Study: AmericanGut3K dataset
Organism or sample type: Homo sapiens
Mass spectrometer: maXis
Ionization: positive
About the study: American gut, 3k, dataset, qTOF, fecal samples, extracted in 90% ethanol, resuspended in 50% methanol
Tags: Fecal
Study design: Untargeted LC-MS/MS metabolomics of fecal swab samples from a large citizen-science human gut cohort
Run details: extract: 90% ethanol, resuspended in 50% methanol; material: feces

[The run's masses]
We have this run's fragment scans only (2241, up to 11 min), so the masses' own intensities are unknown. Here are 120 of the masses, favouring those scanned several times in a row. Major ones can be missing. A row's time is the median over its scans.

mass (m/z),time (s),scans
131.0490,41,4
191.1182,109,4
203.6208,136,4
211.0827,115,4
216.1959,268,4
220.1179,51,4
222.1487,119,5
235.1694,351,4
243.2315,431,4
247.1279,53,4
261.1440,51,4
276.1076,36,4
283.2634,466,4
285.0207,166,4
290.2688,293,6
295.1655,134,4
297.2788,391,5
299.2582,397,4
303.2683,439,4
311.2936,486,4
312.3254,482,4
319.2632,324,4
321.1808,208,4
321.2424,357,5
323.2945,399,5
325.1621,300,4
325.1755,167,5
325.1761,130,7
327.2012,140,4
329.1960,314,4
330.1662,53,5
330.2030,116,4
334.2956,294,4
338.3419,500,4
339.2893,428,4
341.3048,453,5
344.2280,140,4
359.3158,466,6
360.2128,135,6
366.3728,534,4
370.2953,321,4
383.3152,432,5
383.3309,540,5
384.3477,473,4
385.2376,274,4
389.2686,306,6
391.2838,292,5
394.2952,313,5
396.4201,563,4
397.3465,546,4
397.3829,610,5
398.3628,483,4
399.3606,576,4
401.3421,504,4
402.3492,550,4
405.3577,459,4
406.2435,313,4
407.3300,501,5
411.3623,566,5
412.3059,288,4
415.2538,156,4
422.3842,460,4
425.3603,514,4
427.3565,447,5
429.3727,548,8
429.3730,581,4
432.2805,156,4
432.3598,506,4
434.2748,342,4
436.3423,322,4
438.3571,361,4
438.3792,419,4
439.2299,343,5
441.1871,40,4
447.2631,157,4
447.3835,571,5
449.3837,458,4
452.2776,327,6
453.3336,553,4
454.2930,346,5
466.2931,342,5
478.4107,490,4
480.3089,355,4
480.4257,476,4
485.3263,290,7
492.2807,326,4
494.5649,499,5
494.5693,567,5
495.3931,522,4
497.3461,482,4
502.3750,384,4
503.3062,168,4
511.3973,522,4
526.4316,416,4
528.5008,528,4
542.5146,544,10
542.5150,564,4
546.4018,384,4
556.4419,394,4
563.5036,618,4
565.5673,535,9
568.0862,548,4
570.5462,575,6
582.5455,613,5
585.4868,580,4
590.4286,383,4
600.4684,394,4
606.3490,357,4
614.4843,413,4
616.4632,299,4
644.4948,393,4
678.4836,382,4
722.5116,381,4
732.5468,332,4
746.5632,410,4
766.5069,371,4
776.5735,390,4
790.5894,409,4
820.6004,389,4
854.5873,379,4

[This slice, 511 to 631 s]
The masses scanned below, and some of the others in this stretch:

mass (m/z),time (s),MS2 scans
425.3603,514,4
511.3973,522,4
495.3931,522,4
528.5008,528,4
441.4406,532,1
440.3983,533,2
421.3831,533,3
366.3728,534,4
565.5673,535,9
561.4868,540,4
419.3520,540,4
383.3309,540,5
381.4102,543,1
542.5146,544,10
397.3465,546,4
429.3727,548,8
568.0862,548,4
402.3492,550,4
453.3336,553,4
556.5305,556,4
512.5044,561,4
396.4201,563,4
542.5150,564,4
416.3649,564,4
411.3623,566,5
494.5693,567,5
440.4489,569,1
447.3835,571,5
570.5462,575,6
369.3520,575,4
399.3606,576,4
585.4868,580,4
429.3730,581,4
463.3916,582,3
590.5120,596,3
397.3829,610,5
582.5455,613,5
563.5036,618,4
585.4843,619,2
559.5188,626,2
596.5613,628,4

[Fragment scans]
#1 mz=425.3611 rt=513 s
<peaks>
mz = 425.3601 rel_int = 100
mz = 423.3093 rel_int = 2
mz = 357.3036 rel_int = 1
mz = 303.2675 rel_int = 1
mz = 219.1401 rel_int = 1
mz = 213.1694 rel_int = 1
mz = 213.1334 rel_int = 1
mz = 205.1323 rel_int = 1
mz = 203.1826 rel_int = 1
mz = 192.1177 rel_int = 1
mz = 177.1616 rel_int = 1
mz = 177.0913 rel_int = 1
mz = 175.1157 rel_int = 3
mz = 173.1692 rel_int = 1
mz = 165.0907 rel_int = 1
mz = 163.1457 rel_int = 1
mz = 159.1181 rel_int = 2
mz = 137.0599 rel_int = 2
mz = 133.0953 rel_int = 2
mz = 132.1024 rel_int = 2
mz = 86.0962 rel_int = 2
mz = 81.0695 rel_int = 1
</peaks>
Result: By mass alone: 165.0907 C10H13O2+, 137.0599 C8H9O2+, 86.0962 C5H12N+, 81.0695 C6H9+. Commonly read as 86.0962 (leucine or isoleucine immonium), though other structures fit.

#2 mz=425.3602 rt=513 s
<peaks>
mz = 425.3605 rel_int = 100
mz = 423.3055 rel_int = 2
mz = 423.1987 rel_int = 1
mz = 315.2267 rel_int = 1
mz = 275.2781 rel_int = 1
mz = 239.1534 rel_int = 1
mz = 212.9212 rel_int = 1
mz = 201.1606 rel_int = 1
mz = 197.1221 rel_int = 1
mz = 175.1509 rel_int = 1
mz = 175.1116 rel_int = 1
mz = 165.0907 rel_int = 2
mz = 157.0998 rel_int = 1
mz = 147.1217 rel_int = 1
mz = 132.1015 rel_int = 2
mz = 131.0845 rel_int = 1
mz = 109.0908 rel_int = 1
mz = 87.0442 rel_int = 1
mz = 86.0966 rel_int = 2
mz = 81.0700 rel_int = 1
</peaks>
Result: By mass alone: 165.0907 C10H13O2+, 132.1015 C6H14NO2+, 87.0442 C4H7O2+, 86.0966 C5H12N+, 81.0700 C6H9+. Commonly read as 86.0966 (leucine or isoleucine immonium), though other structures fit.

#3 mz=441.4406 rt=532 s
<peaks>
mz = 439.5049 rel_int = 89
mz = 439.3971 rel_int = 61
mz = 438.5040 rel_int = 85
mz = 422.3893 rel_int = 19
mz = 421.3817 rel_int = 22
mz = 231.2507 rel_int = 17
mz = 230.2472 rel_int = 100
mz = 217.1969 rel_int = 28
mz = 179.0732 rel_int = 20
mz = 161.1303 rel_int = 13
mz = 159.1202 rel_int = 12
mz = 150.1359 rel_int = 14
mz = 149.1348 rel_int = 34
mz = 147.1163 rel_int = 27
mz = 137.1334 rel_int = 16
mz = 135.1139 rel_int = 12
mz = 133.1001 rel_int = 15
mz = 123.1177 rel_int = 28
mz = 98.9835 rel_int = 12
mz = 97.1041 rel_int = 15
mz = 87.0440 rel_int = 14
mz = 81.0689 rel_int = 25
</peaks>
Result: By mass alone: 147.1163 C11H15+, 87.0440 C4H7O2+.

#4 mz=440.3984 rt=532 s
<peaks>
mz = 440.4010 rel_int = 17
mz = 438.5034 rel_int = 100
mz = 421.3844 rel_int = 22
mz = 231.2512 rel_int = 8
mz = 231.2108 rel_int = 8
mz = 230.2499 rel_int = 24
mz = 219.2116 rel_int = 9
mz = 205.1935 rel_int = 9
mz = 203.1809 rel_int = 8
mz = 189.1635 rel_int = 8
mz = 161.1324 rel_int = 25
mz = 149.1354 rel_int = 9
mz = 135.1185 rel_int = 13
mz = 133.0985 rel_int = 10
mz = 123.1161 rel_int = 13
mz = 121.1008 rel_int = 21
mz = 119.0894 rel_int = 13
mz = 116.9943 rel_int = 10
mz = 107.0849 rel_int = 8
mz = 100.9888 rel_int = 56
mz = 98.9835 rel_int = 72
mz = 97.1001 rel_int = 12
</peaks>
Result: By mass alone: 161.1324 C12H17+, 123.1161 C9H15+, 121.1008 C9H13+, 107.0849 C8H11+.

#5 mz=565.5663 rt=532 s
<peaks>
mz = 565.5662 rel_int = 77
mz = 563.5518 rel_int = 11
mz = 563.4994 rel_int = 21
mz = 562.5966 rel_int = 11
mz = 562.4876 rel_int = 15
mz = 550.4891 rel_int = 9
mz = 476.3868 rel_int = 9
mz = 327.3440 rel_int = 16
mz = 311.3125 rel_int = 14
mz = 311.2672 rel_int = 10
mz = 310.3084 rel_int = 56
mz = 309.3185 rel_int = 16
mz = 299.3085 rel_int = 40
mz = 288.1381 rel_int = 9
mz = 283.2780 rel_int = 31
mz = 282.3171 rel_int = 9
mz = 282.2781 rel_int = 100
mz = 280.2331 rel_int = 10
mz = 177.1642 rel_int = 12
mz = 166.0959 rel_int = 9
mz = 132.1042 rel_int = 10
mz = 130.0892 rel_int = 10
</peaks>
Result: Ion formula probably C36H73N2O2+.

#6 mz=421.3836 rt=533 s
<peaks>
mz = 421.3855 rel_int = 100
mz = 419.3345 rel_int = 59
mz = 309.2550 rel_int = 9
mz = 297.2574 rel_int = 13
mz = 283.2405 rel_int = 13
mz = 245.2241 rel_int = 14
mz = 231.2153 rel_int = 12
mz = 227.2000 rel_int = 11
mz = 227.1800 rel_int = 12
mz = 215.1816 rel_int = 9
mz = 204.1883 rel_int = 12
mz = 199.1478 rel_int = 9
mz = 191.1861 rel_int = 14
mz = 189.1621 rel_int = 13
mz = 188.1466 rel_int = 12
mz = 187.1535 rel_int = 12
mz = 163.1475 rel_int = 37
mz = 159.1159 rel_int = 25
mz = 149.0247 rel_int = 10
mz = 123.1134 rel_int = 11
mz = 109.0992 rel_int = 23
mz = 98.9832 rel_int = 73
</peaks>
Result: By mass alone: 163.1475 C12H19+, 159.1159 C12H15+.

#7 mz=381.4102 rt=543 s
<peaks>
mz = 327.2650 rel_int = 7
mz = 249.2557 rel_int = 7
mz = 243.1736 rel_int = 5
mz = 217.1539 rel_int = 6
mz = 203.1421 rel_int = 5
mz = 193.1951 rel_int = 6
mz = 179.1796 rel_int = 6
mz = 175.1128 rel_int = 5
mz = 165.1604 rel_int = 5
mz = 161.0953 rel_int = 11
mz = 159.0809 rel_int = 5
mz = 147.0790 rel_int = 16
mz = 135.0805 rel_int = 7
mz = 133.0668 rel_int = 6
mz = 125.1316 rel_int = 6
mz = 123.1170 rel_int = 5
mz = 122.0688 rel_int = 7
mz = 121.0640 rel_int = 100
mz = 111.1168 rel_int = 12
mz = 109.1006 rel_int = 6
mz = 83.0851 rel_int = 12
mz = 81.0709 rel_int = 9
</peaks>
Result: Formula candidates: C26H53O+ 0.45. By mass alone: 161.0953 C11H13O+, 135.0805 C9H11O+, 125.1316 C9H17+, 123.1170 C9H15+, 121.0640 C8H9O+, 111.1168 C8H15+, 109.1006 C8H13+, 83.0851 C6H11+.

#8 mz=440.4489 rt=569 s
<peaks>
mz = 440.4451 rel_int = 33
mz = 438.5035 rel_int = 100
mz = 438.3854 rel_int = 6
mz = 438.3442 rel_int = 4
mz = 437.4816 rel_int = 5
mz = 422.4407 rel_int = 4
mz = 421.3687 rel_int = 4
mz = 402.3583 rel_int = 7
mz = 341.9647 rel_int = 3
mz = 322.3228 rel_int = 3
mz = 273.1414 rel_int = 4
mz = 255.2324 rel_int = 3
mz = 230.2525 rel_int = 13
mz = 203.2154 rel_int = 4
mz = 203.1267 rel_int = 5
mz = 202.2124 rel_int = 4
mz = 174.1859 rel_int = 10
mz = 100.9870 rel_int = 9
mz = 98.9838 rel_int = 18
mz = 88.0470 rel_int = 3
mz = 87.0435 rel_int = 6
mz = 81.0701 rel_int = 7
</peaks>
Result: By mass alone: 87.0435 C4H7O2+, 81.0701 C6H9+.

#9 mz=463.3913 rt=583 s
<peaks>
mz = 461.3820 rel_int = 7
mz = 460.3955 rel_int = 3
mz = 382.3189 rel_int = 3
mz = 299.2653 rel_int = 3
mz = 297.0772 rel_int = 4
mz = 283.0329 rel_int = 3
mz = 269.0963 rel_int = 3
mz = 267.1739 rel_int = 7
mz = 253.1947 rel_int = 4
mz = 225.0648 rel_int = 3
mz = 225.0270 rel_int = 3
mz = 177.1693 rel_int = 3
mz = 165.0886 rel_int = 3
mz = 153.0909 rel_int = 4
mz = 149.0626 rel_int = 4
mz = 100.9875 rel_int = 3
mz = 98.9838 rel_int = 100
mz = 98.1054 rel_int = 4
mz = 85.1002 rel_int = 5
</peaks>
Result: Ion formula probably C26H56O4P+. Likely class: Organic phosphoric acids and derivatives.
Chance of each structure for C26H55O4P [M+H]+: ditridecyl hydrogen phosphate, CCCCCCCCCCCCCOP(=O)(O)OCCCCCCCCCCCCC, p=0.14 | bis(11-methyldodecyl) hydrogen phosphate, CC(C)CCCCCCCCCCOP(=O)(O)OCCCCCCCCCCC(C)C, p=0.06 | other, p=0.80
Peak formulas, by exact mass: 85.1002 C6H13+ | 98.9838 H4O4P+

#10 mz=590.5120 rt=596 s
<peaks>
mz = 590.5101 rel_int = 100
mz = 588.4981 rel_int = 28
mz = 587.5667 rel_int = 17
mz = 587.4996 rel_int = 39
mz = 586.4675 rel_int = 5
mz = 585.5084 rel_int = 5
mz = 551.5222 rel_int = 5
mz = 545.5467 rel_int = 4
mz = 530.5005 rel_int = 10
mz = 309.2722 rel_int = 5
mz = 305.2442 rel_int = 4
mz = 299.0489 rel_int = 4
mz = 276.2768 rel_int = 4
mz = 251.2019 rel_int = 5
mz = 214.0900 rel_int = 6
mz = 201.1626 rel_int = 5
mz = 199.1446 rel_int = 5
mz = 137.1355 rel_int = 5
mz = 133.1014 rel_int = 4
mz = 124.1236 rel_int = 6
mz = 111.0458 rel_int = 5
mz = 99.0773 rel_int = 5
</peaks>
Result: Composition C35H69NNaO4+; not identified further. This ion alone may not settle the call.

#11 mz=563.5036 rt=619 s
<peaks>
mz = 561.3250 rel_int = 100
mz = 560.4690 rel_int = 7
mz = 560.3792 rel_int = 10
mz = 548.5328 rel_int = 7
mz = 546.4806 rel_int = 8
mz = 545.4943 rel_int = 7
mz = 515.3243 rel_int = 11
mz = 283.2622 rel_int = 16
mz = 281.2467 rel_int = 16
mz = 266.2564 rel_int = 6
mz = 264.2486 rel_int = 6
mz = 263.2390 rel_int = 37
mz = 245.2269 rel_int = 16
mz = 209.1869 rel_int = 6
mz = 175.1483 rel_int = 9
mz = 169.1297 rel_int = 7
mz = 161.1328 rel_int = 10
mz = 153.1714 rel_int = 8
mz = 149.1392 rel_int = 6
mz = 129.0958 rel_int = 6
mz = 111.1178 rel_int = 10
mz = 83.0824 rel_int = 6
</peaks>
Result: Composition C36H67O4+; not identified further.

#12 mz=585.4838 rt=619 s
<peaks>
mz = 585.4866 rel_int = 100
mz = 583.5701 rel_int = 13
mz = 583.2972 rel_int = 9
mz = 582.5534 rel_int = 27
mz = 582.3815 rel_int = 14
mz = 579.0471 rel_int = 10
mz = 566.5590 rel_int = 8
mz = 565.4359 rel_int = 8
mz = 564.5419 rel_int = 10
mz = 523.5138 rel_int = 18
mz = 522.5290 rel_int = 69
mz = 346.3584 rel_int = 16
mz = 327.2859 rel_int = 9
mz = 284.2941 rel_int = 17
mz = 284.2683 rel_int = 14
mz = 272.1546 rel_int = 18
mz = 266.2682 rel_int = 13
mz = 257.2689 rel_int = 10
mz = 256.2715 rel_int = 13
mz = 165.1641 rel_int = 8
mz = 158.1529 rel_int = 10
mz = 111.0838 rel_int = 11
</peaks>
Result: Composition C36H66NaO4+; not identified further. This ion alone may not settle the call. Much of the strong signal is not assigned to this ion.

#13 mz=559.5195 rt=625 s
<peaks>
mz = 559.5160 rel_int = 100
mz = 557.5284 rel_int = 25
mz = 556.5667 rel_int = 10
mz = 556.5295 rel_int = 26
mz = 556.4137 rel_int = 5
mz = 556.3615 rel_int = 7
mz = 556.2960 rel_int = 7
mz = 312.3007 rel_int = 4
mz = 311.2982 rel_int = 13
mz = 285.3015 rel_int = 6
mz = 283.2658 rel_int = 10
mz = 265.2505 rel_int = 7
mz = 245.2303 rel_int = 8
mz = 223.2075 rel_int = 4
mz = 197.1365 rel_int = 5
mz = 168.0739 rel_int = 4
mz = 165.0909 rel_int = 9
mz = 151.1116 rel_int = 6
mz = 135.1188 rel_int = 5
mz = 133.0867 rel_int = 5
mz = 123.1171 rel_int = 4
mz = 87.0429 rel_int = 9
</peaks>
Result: Ion formula probably C36H67N2O2+.

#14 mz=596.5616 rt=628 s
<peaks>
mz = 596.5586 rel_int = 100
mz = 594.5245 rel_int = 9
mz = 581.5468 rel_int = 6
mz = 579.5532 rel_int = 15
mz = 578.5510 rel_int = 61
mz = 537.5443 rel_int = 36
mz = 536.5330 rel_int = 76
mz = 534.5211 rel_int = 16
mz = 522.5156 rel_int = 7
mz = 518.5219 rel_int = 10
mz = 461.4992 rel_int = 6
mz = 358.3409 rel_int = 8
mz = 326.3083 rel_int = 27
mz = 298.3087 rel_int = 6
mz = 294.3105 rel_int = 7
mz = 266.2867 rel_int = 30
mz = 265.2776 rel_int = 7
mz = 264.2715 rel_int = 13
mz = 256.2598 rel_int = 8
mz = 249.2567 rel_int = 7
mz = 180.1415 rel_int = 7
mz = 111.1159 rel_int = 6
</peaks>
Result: Likely formula C37H73NO4 ([M+H]+, ion C37H74NO4+).

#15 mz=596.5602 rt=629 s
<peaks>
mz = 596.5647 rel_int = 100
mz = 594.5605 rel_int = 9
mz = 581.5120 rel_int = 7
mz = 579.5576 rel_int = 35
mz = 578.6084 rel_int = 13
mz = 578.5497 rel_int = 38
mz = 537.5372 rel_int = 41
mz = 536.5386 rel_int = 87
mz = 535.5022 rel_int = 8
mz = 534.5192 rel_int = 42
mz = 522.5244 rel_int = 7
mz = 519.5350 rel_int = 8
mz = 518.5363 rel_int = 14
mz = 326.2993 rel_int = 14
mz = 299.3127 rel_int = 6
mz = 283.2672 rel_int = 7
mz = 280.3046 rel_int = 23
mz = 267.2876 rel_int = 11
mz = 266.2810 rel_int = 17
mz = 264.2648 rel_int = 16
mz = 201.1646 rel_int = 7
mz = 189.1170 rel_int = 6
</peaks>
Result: Losses from the precursor: C2H4O2 to 536.5386.

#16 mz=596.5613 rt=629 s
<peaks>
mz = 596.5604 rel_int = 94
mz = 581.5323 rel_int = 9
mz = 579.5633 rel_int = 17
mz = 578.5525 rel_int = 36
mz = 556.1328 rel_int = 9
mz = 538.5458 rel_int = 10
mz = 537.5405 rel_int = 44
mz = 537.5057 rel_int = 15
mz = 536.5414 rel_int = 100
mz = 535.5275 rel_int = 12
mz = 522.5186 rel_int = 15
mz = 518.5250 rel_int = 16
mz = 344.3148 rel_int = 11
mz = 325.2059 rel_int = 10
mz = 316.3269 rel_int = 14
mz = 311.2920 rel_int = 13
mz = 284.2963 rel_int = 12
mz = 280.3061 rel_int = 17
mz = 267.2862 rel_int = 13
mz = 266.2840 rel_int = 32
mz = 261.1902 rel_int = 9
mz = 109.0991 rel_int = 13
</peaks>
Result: Composition C37H74NO4+; not identified further.

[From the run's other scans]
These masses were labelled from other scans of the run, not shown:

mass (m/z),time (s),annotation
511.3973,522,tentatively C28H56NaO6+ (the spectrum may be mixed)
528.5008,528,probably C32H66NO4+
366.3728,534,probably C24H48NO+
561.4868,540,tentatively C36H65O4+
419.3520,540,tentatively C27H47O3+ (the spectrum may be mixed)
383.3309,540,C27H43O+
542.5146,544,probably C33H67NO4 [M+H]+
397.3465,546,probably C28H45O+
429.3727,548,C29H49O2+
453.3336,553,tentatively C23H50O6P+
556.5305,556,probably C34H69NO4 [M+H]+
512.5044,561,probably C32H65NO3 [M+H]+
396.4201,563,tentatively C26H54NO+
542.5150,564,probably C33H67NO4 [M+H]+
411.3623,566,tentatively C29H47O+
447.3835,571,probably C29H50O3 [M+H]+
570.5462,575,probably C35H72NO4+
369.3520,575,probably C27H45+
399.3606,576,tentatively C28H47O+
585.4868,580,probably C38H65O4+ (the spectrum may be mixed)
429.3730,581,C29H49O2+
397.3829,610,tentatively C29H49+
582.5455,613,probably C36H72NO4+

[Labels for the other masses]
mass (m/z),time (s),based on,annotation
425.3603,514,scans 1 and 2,unknown
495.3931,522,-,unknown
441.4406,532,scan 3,unknown
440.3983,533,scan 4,unknown
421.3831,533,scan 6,unknown
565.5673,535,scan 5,tentatively C36H73N2O2+
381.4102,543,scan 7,unknown
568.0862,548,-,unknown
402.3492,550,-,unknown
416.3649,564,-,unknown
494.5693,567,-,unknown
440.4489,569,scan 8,unknown
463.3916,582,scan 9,tentatively C26H56O4P+
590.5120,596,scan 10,probably C35H69NNaO4+
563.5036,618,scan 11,probably C36H67O4+
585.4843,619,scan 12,probably C36H66NaO4+ (the spectrum may be mixed)
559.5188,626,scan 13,tentatively C36H67N2O2+
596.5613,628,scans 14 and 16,probably C37H73NO4 [M+H]+